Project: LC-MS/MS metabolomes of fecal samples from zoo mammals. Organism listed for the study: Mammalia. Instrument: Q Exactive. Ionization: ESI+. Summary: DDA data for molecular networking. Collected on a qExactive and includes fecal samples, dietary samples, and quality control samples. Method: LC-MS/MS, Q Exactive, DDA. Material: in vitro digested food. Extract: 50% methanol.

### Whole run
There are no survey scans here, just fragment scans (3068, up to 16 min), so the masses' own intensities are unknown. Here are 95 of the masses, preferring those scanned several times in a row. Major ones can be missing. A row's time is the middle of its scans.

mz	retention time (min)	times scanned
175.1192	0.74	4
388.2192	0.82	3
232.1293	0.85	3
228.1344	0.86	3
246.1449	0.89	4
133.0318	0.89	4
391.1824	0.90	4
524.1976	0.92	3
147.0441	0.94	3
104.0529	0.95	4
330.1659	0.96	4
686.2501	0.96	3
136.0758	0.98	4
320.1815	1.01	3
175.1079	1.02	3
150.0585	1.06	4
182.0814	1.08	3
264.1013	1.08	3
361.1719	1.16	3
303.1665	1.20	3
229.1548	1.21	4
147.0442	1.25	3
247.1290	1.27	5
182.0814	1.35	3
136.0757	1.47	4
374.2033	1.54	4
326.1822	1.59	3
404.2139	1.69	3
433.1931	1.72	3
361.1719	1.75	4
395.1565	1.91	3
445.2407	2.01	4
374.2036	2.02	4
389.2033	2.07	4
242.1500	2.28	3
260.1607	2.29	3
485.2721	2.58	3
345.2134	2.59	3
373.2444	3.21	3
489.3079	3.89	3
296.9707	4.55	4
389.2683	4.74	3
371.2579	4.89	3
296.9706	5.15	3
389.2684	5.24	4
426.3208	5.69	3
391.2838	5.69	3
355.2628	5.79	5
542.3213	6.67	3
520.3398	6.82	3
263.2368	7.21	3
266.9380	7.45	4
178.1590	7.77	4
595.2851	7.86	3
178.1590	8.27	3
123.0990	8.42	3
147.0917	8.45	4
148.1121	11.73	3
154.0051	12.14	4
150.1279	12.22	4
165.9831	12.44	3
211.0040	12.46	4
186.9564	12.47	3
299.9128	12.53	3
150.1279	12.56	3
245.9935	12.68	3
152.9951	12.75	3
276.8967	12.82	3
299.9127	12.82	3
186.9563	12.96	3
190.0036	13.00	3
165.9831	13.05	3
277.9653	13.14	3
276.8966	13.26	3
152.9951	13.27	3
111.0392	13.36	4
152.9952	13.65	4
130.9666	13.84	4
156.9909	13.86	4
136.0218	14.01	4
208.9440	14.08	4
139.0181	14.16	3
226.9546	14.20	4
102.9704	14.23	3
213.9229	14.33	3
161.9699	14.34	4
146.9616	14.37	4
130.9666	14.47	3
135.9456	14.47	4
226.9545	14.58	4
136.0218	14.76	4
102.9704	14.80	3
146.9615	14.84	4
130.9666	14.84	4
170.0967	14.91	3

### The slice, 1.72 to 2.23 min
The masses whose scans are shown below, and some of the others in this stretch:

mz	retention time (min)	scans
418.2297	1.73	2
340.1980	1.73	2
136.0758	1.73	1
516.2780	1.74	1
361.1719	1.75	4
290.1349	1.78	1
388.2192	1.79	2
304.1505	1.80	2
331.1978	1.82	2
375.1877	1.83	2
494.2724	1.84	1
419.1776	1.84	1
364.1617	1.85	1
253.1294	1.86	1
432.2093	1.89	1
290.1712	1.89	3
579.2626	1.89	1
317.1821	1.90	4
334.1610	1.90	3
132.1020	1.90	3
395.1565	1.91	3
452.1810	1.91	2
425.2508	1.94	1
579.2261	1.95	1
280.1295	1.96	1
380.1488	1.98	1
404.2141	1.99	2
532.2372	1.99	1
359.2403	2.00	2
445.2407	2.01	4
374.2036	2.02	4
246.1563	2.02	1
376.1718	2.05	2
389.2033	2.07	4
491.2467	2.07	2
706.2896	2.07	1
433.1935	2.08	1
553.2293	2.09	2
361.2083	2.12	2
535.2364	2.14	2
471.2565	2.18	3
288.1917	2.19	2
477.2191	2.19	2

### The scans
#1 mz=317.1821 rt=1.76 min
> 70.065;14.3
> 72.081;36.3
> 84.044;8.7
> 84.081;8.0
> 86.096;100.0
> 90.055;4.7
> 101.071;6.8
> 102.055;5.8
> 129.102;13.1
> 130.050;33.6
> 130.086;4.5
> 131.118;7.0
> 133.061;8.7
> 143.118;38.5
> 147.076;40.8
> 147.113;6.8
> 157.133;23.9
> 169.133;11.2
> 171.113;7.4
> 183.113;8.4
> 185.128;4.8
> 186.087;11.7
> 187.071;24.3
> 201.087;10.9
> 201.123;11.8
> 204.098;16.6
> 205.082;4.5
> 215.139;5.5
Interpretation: C13H25N4O5+; most likely C13H24N4O5 as [M+H]+. No structure assigned.
Annotated peaks:
70.065 C4H8N+
72.081 C4H10N+
84.044 C4H6NO+
84.081 C5H10N+
86.096 C5H12N+
90.055 C3H8NO2+
101.071 C4H9N2O+
102.055 C4H8NO2+
129.102 C6H13N2O+
130.050 C5H8NO3+
130.086 C6H12NO2+
131.118 C6H15N2O+
133.061 C4H9N2O3+
143.118 C7H15N2O+
147.076 C5H11N2O3+
147.113 C6H15N2O2+
157.133 C8H17N2O+
169.133 C9H17N2O+
171.113 C8H15N2O2+
183.113 C9H15N2O2+
185.128 C9H17N2O2+
186.087 C7H12N3O3+
187.071 C7H11N2O4+
201.087 C8H13N2O4+
201.123 C9H17N2O3+
204.098 C7H14N3O4+
205.082 C7H13N2O5+
215.139 C10H19N2O3+

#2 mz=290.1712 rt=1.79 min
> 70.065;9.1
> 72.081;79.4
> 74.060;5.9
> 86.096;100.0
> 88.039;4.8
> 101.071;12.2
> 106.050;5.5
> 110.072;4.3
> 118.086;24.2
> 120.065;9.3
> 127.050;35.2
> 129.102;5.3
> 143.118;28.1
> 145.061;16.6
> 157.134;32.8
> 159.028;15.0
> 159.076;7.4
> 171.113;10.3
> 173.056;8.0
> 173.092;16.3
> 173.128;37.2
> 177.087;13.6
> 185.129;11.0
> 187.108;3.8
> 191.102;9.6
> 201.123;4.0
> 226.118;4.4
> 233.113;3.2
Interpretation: C12H24N3O5+; most likely C12H23N3O5 as [M+H]+. No structure assigned.
Annotated peaks:
70.065 C4H8N+
72.081 C4H10N+
74.060 C3H8NO+
86.096 C5H12N+
88.039 C3H6NO2+
101.071 C4H9N2O+
106.050 C3H8NO3+
110.072 C5H8N3+
118.086 C5H12NO2+
120.065 C4H10NO3+
127.050 C5H7N2O2+
129.102 C6H13N2O+
143.118 C7H15N2O+
145.061 C5H9N2O3+
157.134 C8H17N2O+
159.028 C4H5N3O4+•
159.076 C6H11N2O3+
171.113 C8H15N2O2+
173.056 C6H9N2O4+
173.092 C7H13N2O3+
173.128 C8H17N2O2+
177.087 C6H13N2O4+
185.129 C9H17N2O2+
191.102 C7H15N2O4+ loss of C5H9NO
226.118 C10H16N3O3+
Chance of each structure for C12H23N3O5 [M+H]+:
Leu-Ala-Ser, CC(C)CC(N)C(=O)NC(C)C(=O)NC(CO)C(=O)O: 0.15
not listed: 0.85

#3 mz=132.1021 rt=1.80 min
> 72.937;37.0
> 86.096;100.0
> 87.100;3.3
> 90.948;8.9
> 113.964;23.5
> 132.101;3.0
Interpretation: Ion formula C6H14NO2+; adduct and structure open. May be an in-source fragment.
Annotated peaks:
86.096 C5H12N+ loss of CH2O2
132.101 C6H14NO2+ precursor

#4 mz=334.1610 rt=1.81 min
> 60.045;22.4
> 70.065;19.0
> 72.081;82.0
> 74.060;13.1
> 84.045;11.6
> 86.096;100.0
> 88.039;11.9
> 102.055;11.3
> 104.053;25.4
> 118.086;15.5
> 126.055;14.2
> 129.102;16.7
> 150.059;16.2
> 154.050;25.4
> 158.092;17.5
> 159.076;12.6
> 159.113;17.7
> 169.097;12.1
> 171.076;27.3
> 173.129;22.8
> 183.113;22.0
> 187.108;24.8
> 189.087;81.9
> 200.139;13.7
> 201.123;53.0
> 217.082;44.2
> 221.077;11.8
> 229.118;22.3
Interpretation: C13H24N3O7+; most likely C13H23N3O7 as [M+H]+. No structure assigned.
Annotated peaks:
60.045 C2H6NO+
70.065 C4H8N+
72.081 C4H10N+
74.060 C3H8NO+
84.045 C4H6NO+
86.096 C5H12N+
88.039 C3H6NO2+
102.055 C4H8NO2+
118.086 C5H12NO2+
126.055 C6H8NO2+
129.102 C6H13N2O+
154.050 C7H8NO3+
158.092 C6H12N3O2+
159.076 C6H11N2O3+
159.113 C7H15N2O2+
169.097 C8H13N2O2+
171.076 C7H11N2O3+
173.129 C8H17N2O2+
183.113 C9H15N2O2+
187.108 C8H15N2O3+
189.087 C7H13N2O4+
200.139 C9H18N3O2+
201.123 C9H17N2O3+
217.082 C8H13N2O5+
221.077 C7H13N2O6+
229.118 C10H17N2O4+
Chance of each structure for C13H23N3O7 [M+H]+:
Ser-Glu-Val, CC(C)C(NC(=O)C(CCC(=O)O)NC(=O)C(N)CO)C(=O)O: 0.11
Glu-Val-Ser, CC(C)C(NC(=O)C(N)CCC(=O)O)C(=O)NC(CO)C(=O)O: 0.03
not listed: 0.86

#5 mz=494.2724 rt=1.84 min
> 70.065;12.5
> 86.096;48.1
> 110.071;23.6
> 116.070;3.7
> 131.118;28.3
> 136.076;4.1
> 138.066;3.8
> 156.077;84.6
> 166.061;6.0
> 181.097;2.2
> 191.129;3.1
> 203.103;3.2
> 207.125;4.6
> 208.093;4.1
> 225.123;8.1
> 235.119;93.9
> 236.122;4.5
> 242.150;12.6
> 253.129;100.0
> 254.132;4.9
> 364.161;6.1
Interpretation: C22H36N7O6+; most likely C22H35N7O6 as [M+H]+. No structure assigned. Likely class: Polypeptides.
Annotated peaks:
70.065 C4H8N+
86.096 C5H12N+
110.071 C5H8N3+
131.118 C6H15N2O+
136.076 C8H10NO+
156.077 C6H10N3O2+
166.061 C7H8N3O2+
207.125 C10H15N4O+
225.123 C11H17N2O3+
235.119 C11H15N4O2+
242.150 C11H20N3O3+
253.129 C11H17N4O3+
364.161 C16H22N5O5+
Chance of each structure for C22H35N7O6 [M+H]+:
CC(C)CC(N)C(=O)NC(CCC(N)=O)C(=O)N1CCCC1C(=O)NC(Cc1cnc[nH]1)C(=O)O (in silico): 0.08
CCC(C)C(N)C(=O)NC(CCC(N)=O)C(=O)N1CCCC1C(=O)NC(Cc1cnc[nH]1)C(=O)O (in silico): 0.05
not listed: 0.87

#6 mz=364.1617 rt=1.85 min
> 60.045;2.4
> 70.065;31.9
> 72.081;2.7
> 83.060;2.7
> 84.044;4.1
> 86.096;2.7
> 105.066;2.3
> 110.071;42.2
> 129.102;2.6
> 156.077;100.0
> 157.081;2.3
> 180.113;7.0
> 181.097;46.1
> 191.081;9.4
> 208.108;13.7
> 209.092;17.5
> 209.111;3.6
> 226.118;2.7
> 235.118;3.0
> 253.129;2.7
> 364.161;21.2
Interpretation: C16H22N5O5+; most likely C16H21N5O5 as [M+H]+. No structure assigned. Likely class: Polypeptides.
Annotated peaks:
70.065 C4H8N+
84.044 C4H6NO+
110.071 C5H8N3+
156.077 C6H10N3O2+
180.113 C9H14N3O+
181.097 C9H13N2O2+
191.081 C10H11N2O2+
208.108 C10H14N3O2+
209.092 C10H13N2O3+
364.161 C16H22N5O5+ precursor
Chance of each structure:
O=C1CCC(C(=O)N2CCCC2C(=O)NC(Cc2cnc[nH]2)C(=O)O)N1 as [M+H]+ (in silico): 0.17
NC(CCC(=O)O)C(=O)N1CCCC1C(=O)NC(Cc1cnc[nH]1)C(=O)O as [M+H-H2O]+: 0.08
O=C1CCC(C(=O)NC(CC2C=NC=N2)C(=O)N2CCCC2C(=O)O)N1 as [M+H]+: 0.03
not listed: 0.72

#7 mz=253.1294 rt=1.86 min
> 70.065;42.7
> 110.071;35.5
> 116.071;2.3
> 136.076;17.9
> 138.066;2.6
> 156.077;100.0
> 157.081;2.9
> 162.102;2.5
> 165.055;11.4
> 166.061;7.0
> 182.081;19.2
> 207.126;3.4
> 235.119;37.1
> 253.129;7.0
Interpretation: Ion formula C11H17N4O3+; adduct and structure open.
Annotated peaks:
70.065 C4H8N+
110.071 C5H8N3+
136.076 C8H10NO+
156.077 C6H10N3O2+ loss of C5H7NO
165.055 C9H9O3+ loss of C2H8N4
166.061 C7H8N3O2+ loss of C4H9NO
182.081 C9H12NO3+ loss of C2H5N3
235.119 C11H15N4O2+ loss of H2O
253.129 C11H17N4O3+ precursor

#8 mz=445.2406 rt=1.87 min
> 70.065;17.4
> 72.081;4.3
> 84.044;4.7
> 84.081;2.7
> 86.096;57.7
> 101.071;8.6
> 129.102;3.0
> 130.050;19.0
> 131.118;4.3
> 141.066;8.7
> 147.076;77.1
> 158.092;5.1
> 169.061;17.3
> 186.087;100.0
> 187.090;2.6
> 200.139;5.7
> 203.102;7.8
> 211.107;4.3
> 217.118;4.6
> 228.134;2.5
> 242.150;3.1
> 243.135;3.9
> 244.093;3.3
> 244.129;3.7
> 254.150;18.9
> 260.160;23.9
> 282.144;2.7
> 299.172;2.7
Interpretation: C18H33N6O7+; most likely C18H32N6O7 as [M+H]+. No structure assigned.
Annotated peaks:
70.065 C4H8N+
72.081 C4H10N+
84.044 C4H6NO+
86.096 C5H12N+
101.071 C4H9N2O+
130.050 C5H8NO3+
131.118 C6H15N2O+
141.066 C6H9N2O2+
147.076 C5H11N2O3+
158.092 C6H12N3O2+
169.061 C7H9N2O3+
186.087 C7H12N3O3+
200.139 C9H18N3O2+
203.102 C8H15N2O4+
211.107 C10H15N2O3+
217.118 C9H17N2O4+
254.150 C12H20N3O3+
260.160 C11H22N3O4+

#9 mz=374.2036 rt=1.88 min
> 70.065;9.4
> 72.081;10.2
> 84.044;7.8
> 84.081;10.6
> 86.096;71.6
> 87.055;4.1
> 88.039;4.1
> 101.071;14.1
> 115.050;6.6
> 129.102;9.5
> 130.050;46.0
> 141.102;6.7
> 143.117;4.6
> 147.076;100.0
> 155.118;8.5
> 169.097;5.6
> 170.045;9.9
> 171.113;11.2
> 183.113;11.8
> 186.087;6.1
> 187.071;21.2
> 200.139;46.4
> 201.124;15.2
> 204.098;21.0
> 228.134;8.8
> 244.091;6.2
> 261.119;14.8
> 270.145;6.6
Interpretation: C15H28N5O6+; most likely C15H27N5O6 as [M+H]+. No structure assigned.
Annotated peaks:
70.065 C4H8N+
72.081 C4H10N+
84.044 C4H6NO+
84.081 C5H10N+
86.096 C5H12N+
87.055 C3H7N2O+
88.039 C3H6NO2+
101.071 C4H9N2O+
115.050 C4H7N2O2+
129.102 C6H13N2O+
130.050 C5H8NO3+
141.102 C7H13N2O+
143.117 C7H15N2O+
147.076 C5H11N2O3+
155.118 C8H15N2O+
169.097 C8H13N2O2+
170.045 C7H8NO4+
171.113 C8H15N2O2+
183.113 C9H15N2O2+
186.087 C7H12N3O3+
187.071 C7H11N2O4+
200.139 C9H18N3O2+
201.124 C9H17N2O3+
204.098 C7H14N3O4+
228.134 C10H18N3O3+
261.119 C9H17N4O5+
270.145 C12H20N3O4+
Chance of each structure for C15H27N5O6 [M+H]+:
Asn-Leu-Gln, CC(C)CC(NC(=O)C(N)CC(N)=O)C(=O)NC(CCC(N)=O)C(=O)O: 0.05
Asn-Ile-Gln, CCC(C)C(NC(=O)C(N)CC(N)=O)C(=O)NC(CCC(N)=O)C(=O)O: 0.05
not listed: 0.90

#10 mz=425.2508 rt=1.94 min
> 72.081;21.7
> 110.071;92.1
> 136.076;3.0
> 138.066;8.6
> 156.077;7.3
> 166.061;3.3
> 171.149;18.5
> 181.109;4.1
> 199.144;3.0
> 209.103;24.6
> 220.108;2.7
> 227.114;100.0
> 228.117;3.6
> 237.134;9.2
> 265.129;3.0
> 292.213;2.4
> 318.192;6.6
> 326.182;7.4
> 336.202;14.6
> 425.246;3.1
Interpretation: C19H33N6O5+; most likely C19H32N6O5 as [M+H]+. No structure assigned. Likely class: Polypeptides.
Annotated peaks:
72.081 C4H10N+
110.071 C5H8N3+
138.066 C6H8N3O+
156.077 C6H10N3O2+
171.149 C9H19N2O+
181.109 C8H13N4O+
209.103 C9H13N4O2+
227.114 C9H15N4O3+
237.134 C11H17N4O2+
318.192 C16H24N5O2+
326.182 C14H24N5O4+ loss of C5H9NO
336.202 C16H26N5O3+ loss of C3H7NO2
425.246 C19H33N6O5+ precursor
Chance of each structure for C19H32N6O5 [M+H]+:
CC(NC(=O)C(Cc1cnc[nH]1)NC(=O)C(NC(=O)C(N)C(C)C)C(C)C)C(=O)O (in silico): 0.22
not listed: 0.78

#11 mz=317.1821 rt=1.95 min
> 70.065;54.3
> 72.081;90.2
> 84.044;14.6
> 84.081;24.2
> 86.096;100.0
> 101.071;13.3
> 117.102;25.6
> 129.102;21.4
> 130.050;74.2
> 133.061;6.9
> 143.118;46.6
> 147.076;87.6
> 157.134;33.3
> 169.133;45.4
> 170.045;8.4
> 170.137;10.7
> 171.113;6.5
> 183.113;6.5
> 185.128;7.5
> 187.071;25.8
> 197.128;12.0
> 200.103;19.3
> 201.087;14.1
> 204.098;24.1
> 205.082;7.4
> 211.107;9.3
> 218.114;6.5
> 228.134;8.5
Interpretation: C13H25N4O5+; most likely C13H24N4O5 as [M+H]+. No structure assigned.
Annotated peaks:
70.065 C4H8N+
72.081 C4H10N+
84.044 C4H6NO+
84.081 C5H10N+
86.096 C5H12N+
101.071 C4H9N2O+
117.102 C5H13N2O+
129.102 C6H13N2O+
130.050 C5H8NO3+
133.061 C4H9N2O3+
143.118 C7H15N2O+
147.076 C5H11N2O3+
157.134 C8H17N2O+
169.133 C9H17N2O+
170.045 C7H8NO4+
171.113 C8H15N2O2+
183.113 C9H15N2O2+
185.128 C9H17N2O2+
187.071 C7H11N2O4+
197.128 C10H17N2O2+
200.103 C8H14N3O3+
201.087 C8H13N2O4+
204.098 C7H14N3O4+
205.082 C7H13N2O5+
211.107 C10H15N2O3+
218.114 C8H16N3O4+ loss of C5H9NO
228.134 C10H18N3O3+ loss of C3H7NO2

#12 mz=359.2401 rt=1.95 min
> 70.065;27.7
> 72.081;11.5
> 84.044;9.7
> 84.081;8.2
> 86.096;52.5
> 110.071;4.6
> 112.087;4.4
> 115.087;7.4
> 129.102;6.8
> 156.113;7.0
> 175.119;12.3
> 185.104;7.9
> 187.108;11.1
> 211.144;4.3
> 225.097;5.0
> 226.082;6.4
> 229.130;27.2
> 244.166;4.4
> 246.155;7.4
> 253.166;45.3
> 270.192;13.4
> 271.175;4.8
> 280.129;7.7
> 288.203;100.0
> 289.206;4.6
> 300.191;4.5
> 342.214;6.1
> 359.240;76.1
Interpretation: C15H31N6O4+; most likely C15H30N6O4 as [M+H]+. No structure assigned.
Annotated peaks:
70.065 C4H8N+
72.081 C4H10N+
84.044 C4H6NO+
84.081 C5H10N+
86.096 C5H12N+
110.071 C5H8N3+
112.087 C5H10N3+
115.087 C5H11N2O+
129.102 C6H13N2O+
156.113 C7H14N3O+
175.119 C6H15N4O2+
187.108 C8H15N2O3+
211.144 C11H19N2O2+
229.130 C9H17N4O3+
244.166 C11H22N3O3+
246.155 C9H20N5O3+
253.166 C12H21N4O2+
270.192 C12H24N5O2+ loss of C3H7NO2
288.203 C12H26N5O3+ loss of C3H5NO
300.191 C14H26N3O4+ loss of CH5N3
342.214 C15H28N5O4+ loss of NH3
359.240 C15H31N6O4+ precursor

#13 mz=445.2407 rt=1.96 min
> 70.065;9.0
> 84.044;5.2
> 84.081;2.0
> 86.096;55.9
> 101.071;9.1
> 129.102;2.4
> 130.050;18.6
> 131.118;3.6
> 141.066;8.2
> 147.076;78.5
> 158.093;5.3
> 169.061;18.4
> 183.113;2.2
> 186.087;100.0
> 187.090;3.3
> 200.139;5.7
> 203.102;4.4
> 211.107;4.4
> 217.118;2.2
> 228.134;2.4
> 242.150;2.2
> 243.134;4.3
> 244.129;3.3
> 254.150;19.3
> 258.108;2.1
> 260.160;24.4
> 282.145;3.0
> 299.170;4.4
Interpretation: C18H33N6O7+; most likely C18H32N6O7 as [M+H]+. No structure assigned. Likely class: Polypeptides.
Annotated peaks:
70.065 C4H8N+
84.044 C4H6NO+
86.096 C5H12N+
101.071 C4H9N2O+
130.050 C5H8NO3+
141.066 C6H9N2O2+
147.076 C5H11N2O3+
158.093 C6H12N3O2+
169.061 C7H9N2O3+
186.087 C7H12N3O3+
200.139 C9H18N3O2+
203.102 C8H15N2O4+
211.107 C10H15N2O3+
243.134 C11H19N2O4+
254.150 C12H20N3O3+
260.160 C11H22N3O4+
299.170 C13H23N4O4+

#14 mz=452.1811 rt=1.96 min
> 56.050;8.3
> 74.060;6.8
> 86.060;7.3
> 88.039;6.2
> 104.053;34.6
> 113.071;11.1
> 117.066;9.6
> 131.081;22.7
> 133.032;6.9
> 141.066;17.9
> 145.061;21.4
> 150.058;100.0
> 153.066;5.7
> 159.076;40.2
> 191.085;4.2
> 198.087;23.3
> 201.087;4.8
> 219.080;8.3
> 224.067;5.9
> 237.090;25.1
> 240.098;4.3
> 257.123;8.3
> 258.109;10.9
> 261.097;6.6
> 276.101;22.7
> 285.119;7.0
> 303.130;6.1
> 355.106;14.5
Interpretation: C16H30N5O8S+; most likely C16H29N5O8S as [M+H]+. No structure assigned.
Annotated peaks:
56.050 C3H6N+
74.060 C3H8NO+
86.060 C4H8NO+
88.039 C3H6NO2+
104.053 C4H10NS+
113.071 C5H9N2O+
117.066 C4H9N2O2+
131.081 C5H11N2O2+
133.032 C5H9O2S+
141.066 C6H9N2O2+
145.061 C5H9N2O3+
150.058 C5H12NO2S+
153.066 C7H9N2O2+
159.076 C6H11N2O3+
198.087 C8H12N3O3+
201.087 C8H13N2O4+
224.067 C9H10N3O4+
240.098 C10H14N3O4+
257.123 C9H21O8+
258.109 C10H16N3O5+
261.097 C11H17O7+
276.101 C10H18N3O4S+
285.119 C11H17N4O5+
303.130 C11H19N4O6+
355.106 C14H19N4O5S+

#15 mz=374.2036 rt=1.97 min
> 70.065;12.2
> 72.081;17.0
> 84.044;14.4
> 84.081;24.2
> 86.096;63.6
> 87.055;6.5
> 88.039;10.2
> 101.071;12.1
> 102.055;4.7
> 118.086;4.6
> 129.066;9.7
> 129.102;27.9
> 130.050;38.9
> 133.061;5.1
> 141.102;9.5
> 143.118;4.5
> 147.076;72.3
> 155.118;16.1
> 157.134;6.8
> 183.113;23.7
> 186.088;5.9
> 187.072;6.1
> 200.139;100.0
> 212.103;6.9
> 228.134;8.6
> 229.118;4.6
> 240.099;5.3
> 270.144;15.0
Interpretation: C15H28N5O6+; most likely C15H27N5O6 as [M+H]+. No structure assigned.
Annotated peaks:
70.065 C4H8N+
72.081 C4H10N+
84.044 C4H6NO+
84.081 C5H10N+
86.096 C5H12N+
87.055 C3H7N2O+
88.039 C3H6NO2+
101.071 C4H9N2O+
102.055 C4H8NO2+
118.086 C5H12NO2+
129.066 C5H9N2O2+
129.102 C6H13N2O+
130.050 C5H8NO3+
133.061 C4H9N2O3+
141.102 C7H13N2O+
143.118 C7H15N2O+
147.076 C5H11N2O3+
155.118 C8H15N2O+
157.134 C8H17N2O+
183.113 C9H15N2O2+
186.088 C7H12N3O3+
187.072 C7H11N2O4+
200.139 C9H18N3O2+
212.103 C9H14N3O3+
228.134 C10H18N3O3+
229.118 C10H17N2O4+
240.099 C10H14N3O4+
270.144 C12H20N3O4+

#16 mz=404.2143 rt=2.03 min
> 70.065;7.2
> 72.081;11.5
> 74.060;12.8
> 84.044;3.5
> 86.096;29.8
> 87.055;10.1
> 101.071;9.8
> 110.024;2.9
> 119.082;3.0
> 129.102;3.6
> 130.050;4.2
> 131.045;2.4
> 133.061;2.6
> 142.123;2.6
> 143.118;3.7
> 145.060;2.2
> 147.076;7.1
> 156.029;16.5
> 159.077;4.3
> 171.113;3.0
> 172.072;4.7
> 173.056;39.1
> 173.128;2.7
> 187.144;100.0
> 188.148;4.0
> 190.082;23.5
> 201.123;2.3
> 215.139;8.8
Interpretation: C16H30N5O7+; most likely C16H29N5O7 as [M+H]+. No structure assigned.
Annotated peaks:
70.065 C4H8N+
72.081 C4H10N+
74.060 C3H8NO+
86.096 C5H12N+
87.055 C3H7N2O+
101.071 C4H9N2O+
130.050 C5H8NO3+
147.076 C5H11N2O3+
156.029 C6H6NO4+
159.077 C6H11N2O3+
172.072 C6H10N3O3+
173.056 C6H9N2O4+
187.144 C9H19N2O2+
190.082 C6H12N3O4+
215.139 C10H19N2O3+
Chance of each structure for C16H29N5O7 [M+H]+:
CC(C)CC(NC(=O)C(N)C(C)O)C(=O)NC(CC(N)=O)C(=O)NCC(=O)O (in silico): 0.08
CCC(C)C(NC(=O)C(N)C(C)O)C(=O)NC(CC(N)=O)C(=O)NCC(=O)O (in silico): 0.04
not listed: 0.88

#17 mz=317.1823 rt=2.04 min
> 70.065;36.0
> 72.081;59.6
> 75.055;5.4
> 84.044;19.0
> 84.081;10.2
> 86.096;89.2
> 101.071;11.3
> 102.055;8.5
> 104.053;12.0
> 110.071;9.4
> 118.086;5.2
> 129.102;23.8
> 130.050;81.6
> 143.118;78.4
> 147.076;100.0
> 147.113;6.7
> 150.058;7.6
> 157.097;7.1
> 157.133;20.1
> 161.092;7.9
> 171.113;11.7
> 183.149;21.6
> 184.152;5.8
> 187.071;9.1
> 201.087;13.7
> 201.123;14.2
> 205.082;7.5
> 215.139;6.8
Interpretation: C13H25N4O5+; most likely C13H24N4O5 as [M+H]+. No structure assigned.
Annotated peaks:
70.065 C4H8N+
72.081 C4H10N+
75.055 C2H7N2O+
84.044 C4H6NO+
84.081 C5H10N+
86.096 C5H12N+
101.071 C4H9N2O+
102.055 C4H8NO2+
110.071 C5H8N3+
118.086 C5H12NO2+
129.102 C6H13N2O+
130.050 C5H8NO3+
143.118 C7H15N2O+
147.076 C5H11N2O3+
147.113 C6H15N2O2+
157.097 C7H13N2O2+
157.133 C8H17N2O+
161.092 C6H13N2O3+
171.113 C8H15N2O2+
183.149 C10H19N2O+
187.071 C7H11N2O4+
201.087 C8H13N2O4+
201.123 C9H17N2O3+
205.082 C7H13N2O5+
215.139 C10H19N2O3+

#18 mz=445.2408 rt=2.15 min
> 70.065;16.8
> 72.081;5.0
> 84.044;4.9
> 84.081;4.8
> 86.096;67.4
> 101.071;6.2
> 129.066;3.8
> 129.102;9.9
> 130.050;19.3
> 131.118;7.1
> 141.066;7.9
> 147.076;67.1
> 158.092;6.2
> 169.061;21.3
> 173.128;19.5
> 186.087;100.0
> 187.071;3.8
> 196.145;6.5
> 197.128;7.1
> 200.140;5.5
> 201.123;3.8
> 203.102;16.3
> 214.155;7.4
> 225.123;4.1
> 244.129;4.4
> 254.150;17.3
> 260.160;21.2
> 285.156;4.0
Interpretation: C18H33N6O7+; most likely C18H32N6O7 as [M+H]+. No structure assigned. Likely class: Polypeptides.
Annotated peaks:
70.065 C4H8N+
72.081 C4H10N+
84.044 C4H6NO+
84.081 C5H10N+
86.096 C5H12N+
101.071 C4H9N2O+
129.102 C6H13N2O+
130.050 C5H8NO3+
131.118 C6H15N2O+
141.066 C6H9N2O2+
147.076 C5H11N2O3+
158.092 C6H12N3O2+
169.061 C7H9N2O3+
173.128 C8H17N2O2+
186.087 C7H12N3O3+
196.145 C10H18N3O+
197.128 C10H17N2O2+
200.140 C9H18N3O2+
203.102 C8H15N2O4+
214.155 C10H20N3O2+
225.123 C11H17N2O3+
244.129 C10H18N3O4+
254.150 C12H20N3O3+
260.160 C11H22N3O4+

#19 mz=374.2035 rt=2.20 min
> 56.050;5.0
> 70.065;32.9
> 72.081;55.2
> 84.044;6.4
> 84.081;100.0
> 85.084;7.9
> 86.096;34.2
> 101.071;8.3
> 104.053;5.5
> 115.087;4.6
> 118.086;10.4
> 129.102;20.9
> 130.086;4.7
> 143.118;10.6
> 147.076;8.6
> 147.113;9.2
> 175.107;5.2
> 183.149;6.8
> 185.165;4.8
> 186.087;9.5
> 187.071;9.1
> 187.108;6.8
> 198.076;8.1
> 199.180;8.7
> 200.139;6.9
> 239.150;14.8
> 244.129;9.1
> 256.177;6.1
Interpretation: Best ion formula, uncertain: C15H28N5O6+.
Annotated peaks:
56.050 C3H6N+
70.065 C4H8N+
72.081 C4H10N+
84.044 C4H6NO+
84.081 C5H10N+
86.096 C5H12N+
101.071 C4H9N2O+
115.087 C5H11N2O+
118.086 C5H12NO2+
129.102 C6H13N2O+
130.086 C6H12NO2+
143.118 C7H15N2O+
147.076 C5H11N2O3+
147.113 C6H15N2O2+
175.107 C7H15N2O3+
183.149 C10H19N2O+
185.165 C10H21N2O+
186.087 C7H12N3O3+
187.071 C7H11N2O4+
187.108 C8H15N2O3+
198.076 C9H12NO4+
199.180 C11H23N2O+
200.139 C9H18N3O2+
239.150 C11H19N4O2+
244.129 C10H18N3O4+
256.177 C11H22N5O2+

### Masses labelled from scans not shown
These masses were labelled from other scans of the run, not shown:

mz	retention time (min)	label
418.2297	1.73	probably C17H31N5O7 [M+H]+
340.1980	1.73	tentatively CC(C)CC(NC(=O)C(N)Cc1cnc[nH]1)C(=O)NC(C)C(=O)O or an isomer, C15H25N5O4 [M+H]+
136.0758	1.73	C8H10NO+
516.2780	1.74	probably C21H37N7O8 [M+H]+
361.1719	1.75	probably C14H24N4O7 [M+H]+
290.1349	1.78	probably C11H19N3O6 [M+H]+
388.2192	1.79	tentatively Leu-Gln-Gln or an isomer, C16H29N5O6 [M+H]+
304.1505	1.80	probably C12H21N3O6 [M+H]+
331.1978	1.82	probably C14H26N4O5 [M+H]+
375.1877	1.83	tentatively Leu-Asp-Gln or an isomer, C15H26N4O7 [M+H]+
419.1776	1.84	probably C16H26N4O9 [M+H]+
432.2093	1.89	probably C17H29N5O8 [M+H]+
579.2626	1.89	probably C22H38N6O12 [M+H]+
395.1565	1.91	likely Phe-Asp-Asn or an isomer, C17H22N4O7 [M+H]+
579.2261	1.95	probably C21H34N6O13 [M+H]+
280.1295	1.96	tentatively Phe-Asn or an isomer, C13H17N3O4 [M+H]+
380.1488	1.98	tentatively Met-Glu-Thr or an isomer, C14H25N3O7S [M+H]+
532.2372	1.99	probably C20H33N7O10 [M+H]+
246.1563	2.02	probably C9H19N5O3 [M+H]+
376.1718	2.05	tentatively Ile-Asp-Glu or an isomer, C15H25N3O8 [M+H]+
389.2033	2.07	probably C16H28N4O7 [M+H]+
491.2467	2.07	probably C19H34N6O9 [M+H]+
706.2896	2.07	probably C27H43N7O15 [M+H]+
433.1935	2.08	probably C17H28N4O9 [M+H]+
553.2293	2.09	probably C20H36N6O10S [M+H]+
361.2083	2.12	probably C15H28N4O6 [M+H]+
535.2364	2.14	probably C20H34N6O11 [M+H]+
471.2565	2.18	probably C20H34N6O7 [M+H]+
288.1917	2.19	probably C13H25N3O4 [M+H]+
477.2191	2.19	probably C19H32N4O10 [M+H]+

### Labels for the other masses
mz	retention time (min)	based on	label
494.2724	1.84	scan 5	probably C22H35N7O6 [M+H]+
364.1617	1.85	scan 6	probably C16H21N5O5 [M+H]+
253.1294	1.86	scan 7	C11H17N4O3+
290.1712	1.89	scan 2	probably C12H23N3O5 [M+H]+
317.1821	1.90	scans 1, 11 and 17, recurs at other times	probably C13H24N4O5 [M+H]+ (perhaps background, or a peak's tail)
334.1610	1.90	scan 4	probably C13H23N3O7 [M+H]+
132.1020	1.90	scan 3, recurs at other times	C6H14NO2+ (perhaps background, or a peak's tail)
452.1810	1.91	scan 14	probably C16H29N5O8S [M+H]+
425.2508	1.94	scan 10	probably C19H32N6O5 [M+H]+
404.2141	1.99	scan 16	probably C16H29N5O7 [M+H]+
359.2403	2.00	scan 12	probably C15H30N6O4 [M+H]+
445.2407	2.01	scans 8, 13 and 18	probably C18H32N6O7 [M+H]+
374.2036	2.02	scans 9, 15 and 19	probably C15H27N5O6 [M+H]+